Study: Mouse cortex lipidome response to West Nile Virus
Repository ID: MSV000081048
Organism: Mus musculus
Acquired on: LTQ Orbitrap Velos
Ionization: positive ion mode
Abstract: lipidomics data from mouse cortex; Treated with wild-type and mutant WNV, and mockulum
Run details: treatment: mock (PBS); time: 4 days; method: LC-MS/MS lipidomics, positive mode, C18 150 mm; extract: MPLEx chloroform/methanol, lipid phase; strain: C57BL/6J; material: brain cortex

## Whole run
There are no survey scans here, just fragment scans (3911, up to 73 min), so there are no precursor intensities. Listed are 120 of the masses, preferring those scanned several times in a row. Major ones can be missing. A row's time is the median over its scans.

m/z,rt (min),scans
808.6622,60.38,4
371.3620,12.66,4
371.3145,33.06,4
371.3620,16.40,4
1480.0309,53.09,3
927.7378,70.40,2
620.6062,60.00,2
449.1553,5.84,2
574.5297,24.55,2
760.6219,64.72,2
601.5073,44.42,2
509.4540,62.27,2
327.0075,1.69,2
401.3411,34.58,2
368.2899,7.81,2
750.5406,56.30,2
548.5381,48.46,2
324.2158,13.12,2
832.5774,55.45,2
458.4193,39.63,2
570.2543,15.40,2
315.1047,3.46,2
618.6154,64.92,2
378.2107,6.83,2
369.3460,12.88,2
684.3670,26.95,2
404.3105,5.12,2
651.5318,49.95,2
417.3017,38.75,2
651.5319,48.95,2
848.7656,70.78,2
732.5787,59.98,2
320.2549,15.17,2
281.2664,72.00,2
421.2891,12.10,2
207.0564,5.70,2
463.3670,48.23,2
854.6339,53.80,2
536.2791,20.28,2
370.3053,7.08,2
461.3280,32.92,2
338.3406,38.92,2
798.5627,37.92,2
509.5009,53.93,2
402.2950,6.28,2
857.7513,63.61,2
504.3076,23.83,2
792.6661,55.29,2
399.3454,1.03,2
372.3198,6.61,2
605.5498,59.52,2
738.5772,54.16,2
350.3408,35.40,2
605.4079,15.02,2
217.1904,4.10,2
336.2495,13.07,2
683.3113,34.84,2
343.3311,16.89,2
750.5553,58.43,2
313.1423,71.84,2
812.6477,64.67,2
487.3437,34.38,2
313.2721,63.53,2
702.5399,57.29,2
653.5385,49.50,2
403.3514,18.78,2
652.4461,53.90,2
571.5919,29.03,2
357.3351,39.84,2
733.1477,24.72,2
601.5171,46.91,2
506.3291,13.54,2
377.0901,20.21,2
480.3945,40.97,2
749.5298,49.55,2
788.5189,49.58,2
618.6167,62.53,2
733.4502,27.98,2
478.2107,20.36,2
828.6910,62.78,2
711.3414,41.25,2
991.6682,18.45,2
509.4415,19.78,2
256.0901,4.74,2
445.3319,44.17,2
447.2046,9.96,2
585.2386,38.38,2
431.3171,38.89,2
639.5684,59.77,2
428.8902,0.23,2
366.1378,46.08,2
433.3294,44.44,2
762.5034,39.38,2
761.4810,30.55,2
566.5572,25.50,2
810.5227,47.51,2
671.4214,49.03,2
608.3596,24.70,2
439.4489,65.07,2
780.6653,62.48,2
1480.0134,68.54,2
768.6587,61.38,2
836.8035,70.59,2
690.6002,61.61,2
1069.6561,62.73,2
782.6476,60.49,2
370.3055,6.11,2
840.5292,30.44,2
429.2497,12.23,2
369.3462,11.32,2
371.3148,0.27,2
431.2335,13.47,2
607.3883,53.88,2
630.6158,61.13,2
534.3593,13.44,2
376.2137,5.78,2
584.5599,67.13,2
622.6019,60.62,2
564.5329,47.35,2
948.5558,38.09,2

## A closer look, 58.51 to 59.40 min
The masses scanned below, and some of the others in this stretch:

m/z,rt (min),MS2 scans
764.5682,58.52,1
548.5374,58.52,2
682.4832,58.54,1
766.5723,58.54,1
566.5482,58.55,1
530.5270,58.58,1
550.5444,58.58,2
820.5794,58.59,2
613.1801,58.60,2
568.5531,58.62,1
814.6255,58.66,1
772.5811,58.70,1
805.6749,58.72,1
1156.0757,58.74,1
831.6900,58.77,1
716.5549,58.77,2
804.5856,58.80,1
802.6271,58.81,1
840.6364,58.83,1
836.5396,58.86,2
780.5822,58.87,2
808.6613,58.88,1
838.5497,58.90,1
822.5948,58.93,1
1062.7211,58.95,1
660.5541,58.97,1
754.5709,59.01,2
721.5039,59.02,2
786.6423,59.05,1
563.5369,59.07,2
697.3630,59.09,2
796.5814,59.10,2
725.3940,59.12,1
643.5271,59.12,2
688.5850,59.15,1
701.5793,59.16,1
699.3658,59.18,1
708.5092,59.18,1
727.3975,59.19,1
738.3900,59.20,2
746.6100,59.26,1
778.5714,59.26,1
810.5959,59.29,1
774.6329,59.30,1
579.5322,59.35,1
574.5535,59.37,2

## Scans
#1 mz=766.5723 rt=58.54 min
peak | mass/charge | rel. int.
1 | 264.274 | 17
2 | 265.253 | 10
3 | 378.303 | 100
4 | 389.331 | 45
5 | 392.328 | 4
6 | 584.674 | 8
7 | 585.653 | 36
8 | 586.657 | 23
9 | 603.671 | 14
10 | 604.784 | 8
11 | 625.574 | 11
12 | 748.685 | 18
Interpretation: Likely the lipid PC 36:3 (C44H82NO8P, [M+H-H2O]+).

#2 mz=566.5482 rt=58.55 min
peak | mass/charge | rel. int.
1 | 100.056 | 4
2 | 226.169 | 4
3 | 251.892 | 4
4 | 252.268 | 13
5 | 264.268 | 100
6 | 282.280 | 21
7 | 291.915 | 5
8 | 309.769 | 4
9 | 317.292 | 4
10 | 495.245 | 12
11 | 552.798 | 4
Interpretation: The fragments point to ceramide: Cer 18:1;O2/18:0, C36H71NO3, [M+H]+.
Peak formulas, by exact mass: m/z 252.268 C17H34N+; m/z 264.268 C18H34N+; m/z 282.280 C18H36NO+

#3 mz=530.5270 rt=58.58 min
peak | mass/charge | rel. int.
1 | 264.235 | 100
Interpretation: Ion formula C36H68NO+; adduct and structure open. This ion alone may not settle the call. Much of the strong signal is not assigned to this ion.

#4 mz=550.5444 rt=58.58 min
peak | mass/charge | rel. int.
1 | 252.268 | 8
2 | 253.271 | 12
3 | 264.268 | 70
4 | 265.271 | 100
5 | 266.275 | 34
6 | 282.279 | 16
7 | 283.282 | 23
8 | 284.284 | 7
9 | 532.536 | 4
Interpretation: Ion formula C36H70NO2+; adduct and structure open. The selected precursor is its M+2 isotope peak.

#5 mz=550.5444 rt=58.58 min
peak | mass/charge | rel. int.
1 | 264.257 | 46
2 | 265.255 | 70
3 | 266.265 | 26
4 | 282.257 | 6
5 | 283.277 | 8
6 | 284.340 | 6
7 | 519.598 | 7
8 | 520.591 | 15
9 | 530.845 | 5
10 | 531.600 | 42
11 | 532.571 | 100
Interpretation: Ion formula C36H70NO2+; adduct and structure open. The selected precursor is its M+2 isotope peak.

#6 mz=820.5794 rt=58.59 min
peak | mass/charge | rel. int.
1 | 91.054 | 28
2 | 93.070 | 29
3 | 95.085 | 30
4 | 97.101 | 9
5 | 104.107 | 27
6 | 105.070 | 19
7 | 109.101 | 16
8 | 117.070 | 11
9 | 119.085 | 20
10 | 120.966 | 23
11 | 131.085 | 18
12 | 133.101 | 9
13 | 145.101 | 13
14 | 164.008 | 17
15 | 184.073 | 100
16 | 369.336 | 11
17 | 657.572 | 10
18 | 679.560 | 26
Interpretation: Ion formula probably C47H83NO8P+. Class: Glycerophospholipids.
Peak formulas, by exact mass: m/z 91.054 C7H7+; m/z 93.070 C7H9+; m/z 95.085 C7H11+; m/z 97.101 C7H13+; m/z 104.107 C5H14NO+; m/z 105.070 C8H9+; m/z 109.101 C8H13+; m/z 117.070 C9H9+; m/z 119.085 C9H11+; m/z 131.085 C10H11+; m/z 133.101 C10H13+; m/z 145.101 C11H13+; m/z 184.073 C5H15NO4P+; m/z 369.336 C23H45O3+

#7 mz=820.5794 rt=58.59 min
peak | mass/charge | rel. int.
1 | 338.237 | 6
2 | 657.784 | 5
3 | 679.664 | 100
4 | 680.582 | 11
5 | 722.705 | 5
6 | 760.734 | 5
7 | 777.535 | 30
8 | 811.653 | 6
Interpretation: Ion formula probably C47H83NO8P+. A better scan would help confirm this.

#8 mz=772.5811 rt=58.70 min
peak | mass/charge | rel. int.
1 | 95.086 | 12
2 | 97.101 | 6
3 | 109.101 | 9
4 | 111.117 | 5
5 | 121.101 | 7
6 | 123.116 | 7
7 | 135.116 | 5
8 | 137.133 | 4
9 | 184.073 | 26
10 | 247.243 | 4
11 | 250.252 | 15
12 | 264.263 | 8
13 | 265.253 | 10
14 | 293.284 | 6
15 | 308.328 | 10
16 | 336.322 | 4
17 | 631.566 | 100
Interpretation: Ion formula C43H83NO8P+; adduct and structure open. Class: Glycerophospholipids.
Peak formulas, by exact mass: m/z 95.086 C7H11+; m/z 97.101 C7H13+; m/z 109.101 C8H13+; m/z 111.117 C8H15+; m/z 121.101 C9H13+; m/z 123.116 C9H15+; m/z 135.116 C10H15+; m/z 137.133 C10H17+; m/z 184.073 C5H15NO4P+; m/z 247.243 C18H31+; m/z 250.252 C17H32N+; m/z 265.253 C18H33O+; m/z 293.284 C20H37O+; m/z 631.566 C41H75O4+

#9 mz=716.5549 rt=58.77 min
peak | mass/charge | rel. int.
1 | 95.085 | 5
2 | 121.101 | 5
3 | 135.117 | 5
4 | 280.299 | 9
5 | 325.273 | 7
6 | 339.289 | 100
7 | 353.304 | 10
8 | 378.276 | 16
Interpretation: Ion C40H79NO7P+, likely [M+H]+ of C40H78NO7P; structure open.
Peak formulas, by exact mass: m/z 95.085 C7H11+; m/z 121.101 C9H13+; m/z 135.117 C10H15+; m/z 280.299 C19H38N+; m/z 325.273 C20H37O3+; m/z 339.289 C21H39O3+; m/z 353.304 C22H41O3+; m/z 378.276 C19H41NO4P+

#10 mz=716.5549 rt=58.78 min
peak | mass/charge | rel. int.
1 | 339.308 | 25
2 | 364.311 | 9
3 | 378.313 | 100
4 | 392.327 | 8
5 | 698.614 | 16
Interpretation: Ion C40H79NO7P+, likely [M+H]+ of C40H78NO7P; structure open. A better scan would help confirm this.
Peak formulas, by exact mass: m/z 378.313 C20H45NO3P+; m/z 392.327 C21H47NO3P+

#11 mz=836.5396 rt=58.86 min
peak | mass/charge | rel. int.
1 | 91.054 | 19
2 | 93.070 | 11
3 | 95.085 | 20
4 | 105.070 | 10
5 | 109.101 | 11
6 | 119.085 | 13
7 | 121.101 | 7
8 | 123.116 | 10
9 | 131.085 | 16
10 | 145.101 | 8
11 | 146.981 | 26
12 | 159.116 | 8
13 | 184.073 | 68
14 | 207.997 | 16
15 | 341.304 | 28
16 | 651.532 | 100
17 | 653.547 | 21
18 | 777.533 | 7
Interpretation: Ion formula C46H79NO10P+; adduct and structure open.
Peak formulas, by exact mass: m/z 91.054 C7H7+; m/z 93.070 C7H9+; m/z 95.085 C7H11+; m/z 105.070 C8H9+; m/z 109.101 C8H13+; m/z 119.085 C9H11+; m/z 121.101 C9H13+; m/z 123.116 C9H15+; m/z 131.085 C10H11+; m/z 145.101 C11H13+; m/z 159.116 C12H15+; m/z 184.073 C5H15NO4P+; m/z 341.304 C21H41O3+; m/z 653.547 C43H73O4+

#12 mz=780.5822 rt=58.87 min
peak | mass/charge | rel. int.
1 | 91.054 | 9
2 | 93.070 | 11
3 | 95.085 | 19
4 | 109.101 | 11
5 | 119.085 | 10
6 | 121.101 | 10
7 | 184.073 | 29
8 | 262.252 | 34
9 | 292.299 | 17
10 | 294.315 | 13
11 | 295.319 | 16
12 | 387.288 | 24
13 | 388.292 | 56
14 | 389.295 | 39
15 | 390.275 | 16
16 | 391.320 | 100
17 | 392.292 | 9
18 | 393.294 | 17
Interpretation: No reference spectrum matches. Formula: undetermined. Low-mass fragments fit 121.101 C9H13+, 119.085 C9H11+, 109.101 C8H13+, 95.085 C7H11+, 93.070 C7H9+, 91.054 C7H7+.

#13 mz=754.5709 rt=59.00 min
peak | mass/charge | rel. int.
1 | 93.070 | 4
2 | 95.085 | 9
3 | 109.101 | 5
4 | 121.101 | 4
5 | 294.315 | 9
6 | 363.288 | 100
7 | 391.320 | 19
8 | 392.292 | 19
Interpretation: Ion formula C43H81NO7P+; adduct and structure open.
Peak formulas, by exact mass: m/z 93.070 C7H9+; m/z 95.085 C7H11+; m/z 109.101 C8H13+; m/z 121.101 C9H13+; m/z 294.315 C20H40N+; m/z 363.288 C23H39O3+; m/z 391.320 C25H43O3+; m/z 392.292 C20H43NO4P+

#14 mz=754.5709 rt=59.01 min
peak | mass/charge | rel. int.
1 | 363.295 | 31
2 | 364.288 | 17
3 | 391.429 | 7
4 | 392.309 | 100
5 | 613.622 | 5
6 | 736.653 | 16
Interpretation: Ion formula C43H81NO7P+; adduct and structure open. A better scan would help confirm this.
Peak formulas, by exact mass: m/z 391.429 C28H55+

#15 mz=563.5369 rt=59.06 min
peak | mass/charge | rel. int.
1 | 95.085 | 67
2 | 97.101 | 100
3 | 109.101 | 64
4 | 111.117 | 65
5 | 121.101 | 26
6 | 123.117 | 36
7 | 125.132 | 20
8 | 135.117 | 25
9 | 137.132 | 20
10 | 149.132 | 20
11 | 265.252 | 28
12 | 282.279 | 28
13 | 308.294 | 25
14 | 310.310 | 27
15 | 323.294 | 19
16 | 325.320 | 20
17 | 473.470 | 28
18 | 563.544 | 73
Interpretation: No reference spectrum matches. Ranked ion formulas (unconfirmed): C37H71O3+ 0.61. If C37H71O3+: peaks explained: 473.470 C33H61O+, 323.294 C21H39O2+, 265.252 C18H33O+, 149.132 C11H17+, 137.132 C10H17+, 135.117 C10H15+, 125.132 C9H17+, 123.117 C9H15+, 121.101 C9H13+, 111.117 C8H15+, 109.101 C8H13+, 97.101 C7H13+, 95.085 C7H11+.

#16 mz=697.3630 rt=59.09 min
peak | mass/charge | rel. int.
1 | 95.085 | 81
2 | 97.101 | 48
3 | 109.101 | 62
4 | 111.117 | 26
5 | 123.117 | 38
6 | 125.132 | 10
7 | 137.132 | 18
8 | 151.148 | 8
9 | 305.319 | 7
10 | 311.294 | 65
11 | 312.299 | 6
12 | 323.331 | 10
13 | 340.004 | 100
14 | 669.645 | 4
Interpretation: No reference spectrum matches. Formula: undetermined. Low-mass fragments fit 151.148 C11H19+, 137.132 C10H17+, 125.132 C9H17+, 123.117 C9H15+, 111.117 C8H15+, 109.101 C8H13+, 97.101 C7H13+, 95.085 C7H11+.

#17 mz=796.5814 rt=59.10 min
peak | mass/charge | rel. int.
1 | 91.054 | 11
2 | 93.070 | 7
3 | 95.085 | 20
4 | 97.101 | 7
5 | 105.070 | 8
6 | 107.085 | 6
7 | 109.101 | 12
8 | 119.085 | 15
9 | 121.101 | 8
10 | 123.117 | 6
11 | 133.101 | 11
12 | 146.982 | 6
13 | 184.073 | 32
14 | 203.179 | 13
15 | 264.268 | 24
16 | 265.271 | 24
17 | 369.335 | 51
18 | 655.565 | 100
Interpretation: Ion formula C45H83NO8P+; adduct and structure open. Class: Glycerophospholipids.
Peak formulas, by exact mass: m/z 91.054 C7H7+; m/z 93.070 C7H9+; m/z 95.085 C7H11+; m/z 97.101 C7H13+; m/z 105.070 C8H9+; m/z 107.085 C8H11+; m/z 109.101 C8H13+; m/z 119.085 C9H11+; m/z 121.101 C9H13+; m/z 123.117 C9H15+; m/z 133.101 C10H13+; m/z 184.073 C5H15NO4P+; m/z 203.179 C15H23+; m/z 264.268 C18H34N+; m/z 369.335 C23H45O3+; m/z 655.565 C43H75O4+

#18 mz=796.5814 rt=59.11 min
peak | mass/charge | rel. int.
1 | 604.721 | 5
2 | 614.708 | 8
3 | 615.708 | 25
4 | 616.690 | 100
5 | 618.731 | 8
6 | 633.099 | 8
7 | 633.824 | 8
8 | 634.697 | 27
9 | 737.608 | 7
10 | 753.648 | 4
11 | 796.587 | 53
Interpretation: Ion formula C45H83NO8P+; adduct and structure open. A better scan would help confirm this. Much of the strong signal is not assigned to this ion.

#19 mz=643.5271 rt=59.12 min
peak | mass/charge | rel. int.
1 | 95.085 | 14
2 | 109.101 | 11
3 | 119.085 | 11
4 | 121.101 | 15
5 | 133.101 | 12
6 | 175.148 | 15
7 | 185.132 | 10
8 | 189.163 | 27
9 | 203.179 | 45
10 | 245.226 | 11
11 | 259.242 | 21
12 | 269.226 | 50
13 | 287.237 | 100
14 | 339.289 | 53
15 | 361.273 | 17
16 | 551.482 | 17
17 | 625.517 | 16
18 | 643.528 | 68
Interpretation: Ion C41H71O5+, likely [M+H]+ of C41H70O5; structure open.
Peak formulas, by exact mass: m/z 95.085 C7H11+; m/z 109.101 C8H13+; m/z 119.085 C9H11+; m/z 121.101 C9H13+; m/z 133.101 C10H13+; m/z 175.148 C13H19+; m/z 185.132 C14H17+; m/z 189.163 C14H21+; m/z 203.179 C15H23+; m/z 245.226 C18H29+; m/z 259.242 C19H31+; m/z 269.226 C20H29+; m/z 287.237 C20H31O+; m/z 339.289 C21H39O3+; m/z 361.273 C23H37O3+; m/z 551.482 C38H63O2+ (loss of C3H8O3); m/z 625.517 C41H69O4+ (loss of H2O); m/z 643.528 C41H71O5+ (precursor)

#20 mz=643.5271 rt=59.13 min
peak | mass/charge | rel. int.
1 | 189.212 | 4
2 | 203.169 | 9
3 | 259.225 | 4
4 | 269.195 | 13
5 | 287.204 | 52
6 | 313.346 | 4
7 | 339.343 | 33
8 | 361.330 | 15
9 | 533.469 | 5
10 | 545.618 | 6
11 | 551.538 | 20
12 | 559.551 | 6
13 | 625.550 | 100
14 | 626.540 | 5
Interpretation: Ion formula C41H71O5+; adduct and structure open. A better scan would help confirm this. Much of the strong signal is not assigned to this ion.

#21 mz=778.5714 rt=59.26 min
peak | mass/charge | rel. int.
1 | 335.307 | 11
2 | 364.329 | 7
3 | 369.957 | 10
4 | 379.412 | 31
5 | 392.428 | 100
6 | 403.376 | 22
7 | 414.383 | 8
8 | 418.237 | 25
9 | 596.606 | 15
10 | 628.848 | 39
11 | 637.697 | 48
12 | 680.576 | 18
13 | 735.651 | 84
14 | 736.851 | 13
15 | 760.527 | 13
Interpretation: Ion formula probably C45H81NO7P+.

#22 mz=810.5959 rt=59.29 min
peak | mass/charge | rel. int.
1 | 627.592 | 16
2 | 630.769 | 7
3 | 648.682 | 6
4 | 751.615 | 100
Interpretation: Ion formula probably C46H85NO8P+.

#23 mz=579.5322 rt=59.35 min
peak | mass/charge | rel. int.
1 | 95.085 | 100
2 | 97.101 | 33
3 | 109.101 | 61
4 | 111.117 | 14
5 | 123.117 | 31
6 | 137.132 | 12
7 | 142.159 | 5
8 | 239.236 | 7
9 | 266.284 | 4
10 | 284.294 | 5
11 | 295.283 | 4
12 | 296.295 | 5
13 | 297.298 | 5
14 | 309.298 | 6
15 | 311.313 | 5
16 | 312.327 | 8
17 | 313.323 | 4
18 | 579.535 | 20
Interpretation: Ion formula probably C37H71O4+.
Peak formulas, by exact mass: m/z 95.085 C7H11+; m/z 97.101 C7H13+; m/z 109.101 C8H13+; m/z 111.117 C8H15+; m/z 123.117 C9H15+; m/z 137.132 C10H17+; m/z 239.236 C16H31O+; m/z 579.535 C37H71O4+ (precursor)

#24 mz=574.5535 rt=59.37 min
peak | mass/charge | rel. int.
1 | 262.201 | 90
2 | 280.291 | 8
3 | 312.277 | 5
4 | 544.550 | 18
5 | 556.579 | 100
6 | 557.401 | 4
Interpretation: Ion formula C38H72NO2+; adduct and structure open. A better scan would help confirm this. Much of the strong signal is not assigned to this ion.

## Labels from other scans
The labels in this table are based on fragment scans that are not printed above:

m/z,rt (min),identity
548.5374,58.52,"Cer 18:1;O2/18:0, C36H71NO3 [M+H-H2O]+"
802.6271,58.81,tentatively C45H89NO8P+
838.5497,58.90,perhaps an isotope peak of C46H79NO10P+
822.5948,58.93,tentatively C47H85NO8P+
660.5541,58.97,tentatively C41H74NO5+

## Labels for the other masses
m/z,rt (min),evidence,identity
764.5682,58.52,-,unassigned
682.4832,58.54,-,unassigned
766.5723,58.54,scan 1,"likely PC 36:3, C44H82NO8P [M+H-H2O]+"
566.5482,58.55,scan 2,"Cer 18:1;O2/18:0, C36H71NO3 [M+H]+"
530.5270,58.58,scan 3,probably C36H68NO+ (the spectrum may be mixed)
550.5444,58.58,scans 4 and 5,perhaps an isotope peak of C36H70NO2+
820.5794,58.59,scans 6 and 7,tentatively C47H83NO8P+
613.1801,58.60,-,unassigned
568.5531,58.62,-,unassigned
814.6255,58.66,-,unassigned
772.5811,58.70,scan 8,C43H83NO8P+
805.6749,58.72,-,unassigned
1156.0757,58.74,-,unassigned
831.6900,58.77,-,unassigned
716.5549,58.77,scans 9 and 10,probably C40H78NO7P [M+H]+
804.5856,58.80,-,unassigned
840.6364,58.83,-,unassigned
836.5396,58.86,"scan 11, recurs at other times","C46H79NO10P+ (perhaps background, or a peak's tail)"
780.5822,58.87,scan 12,unassigned
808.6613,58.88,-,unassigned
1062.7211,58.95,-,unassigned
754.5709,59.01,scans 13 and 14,C43H81NO7P+
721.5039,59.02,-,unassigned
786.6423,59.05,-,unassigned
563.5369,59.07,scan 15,unassigned
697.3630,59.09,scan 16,unassigned
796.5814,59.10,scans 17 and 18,C45H83NO8P+
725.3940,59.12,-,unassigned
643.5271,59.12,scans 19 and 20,probably C41H70O5 [M+H]+
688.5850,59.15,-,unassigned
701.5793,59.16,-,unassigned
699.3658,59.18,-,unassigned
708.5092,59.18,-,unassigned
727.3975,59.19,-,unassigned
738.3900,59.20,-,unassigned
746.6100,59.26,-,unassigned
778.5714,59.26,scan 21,tentatively C45H81NO7P+
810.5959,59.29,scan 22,tentatively C46H85NO8P+
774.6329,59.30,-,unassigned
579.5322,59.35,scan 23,tentatively C37H71O4+
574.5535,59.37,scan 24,probably C38H72NO2+ (the spectrum may be mixed)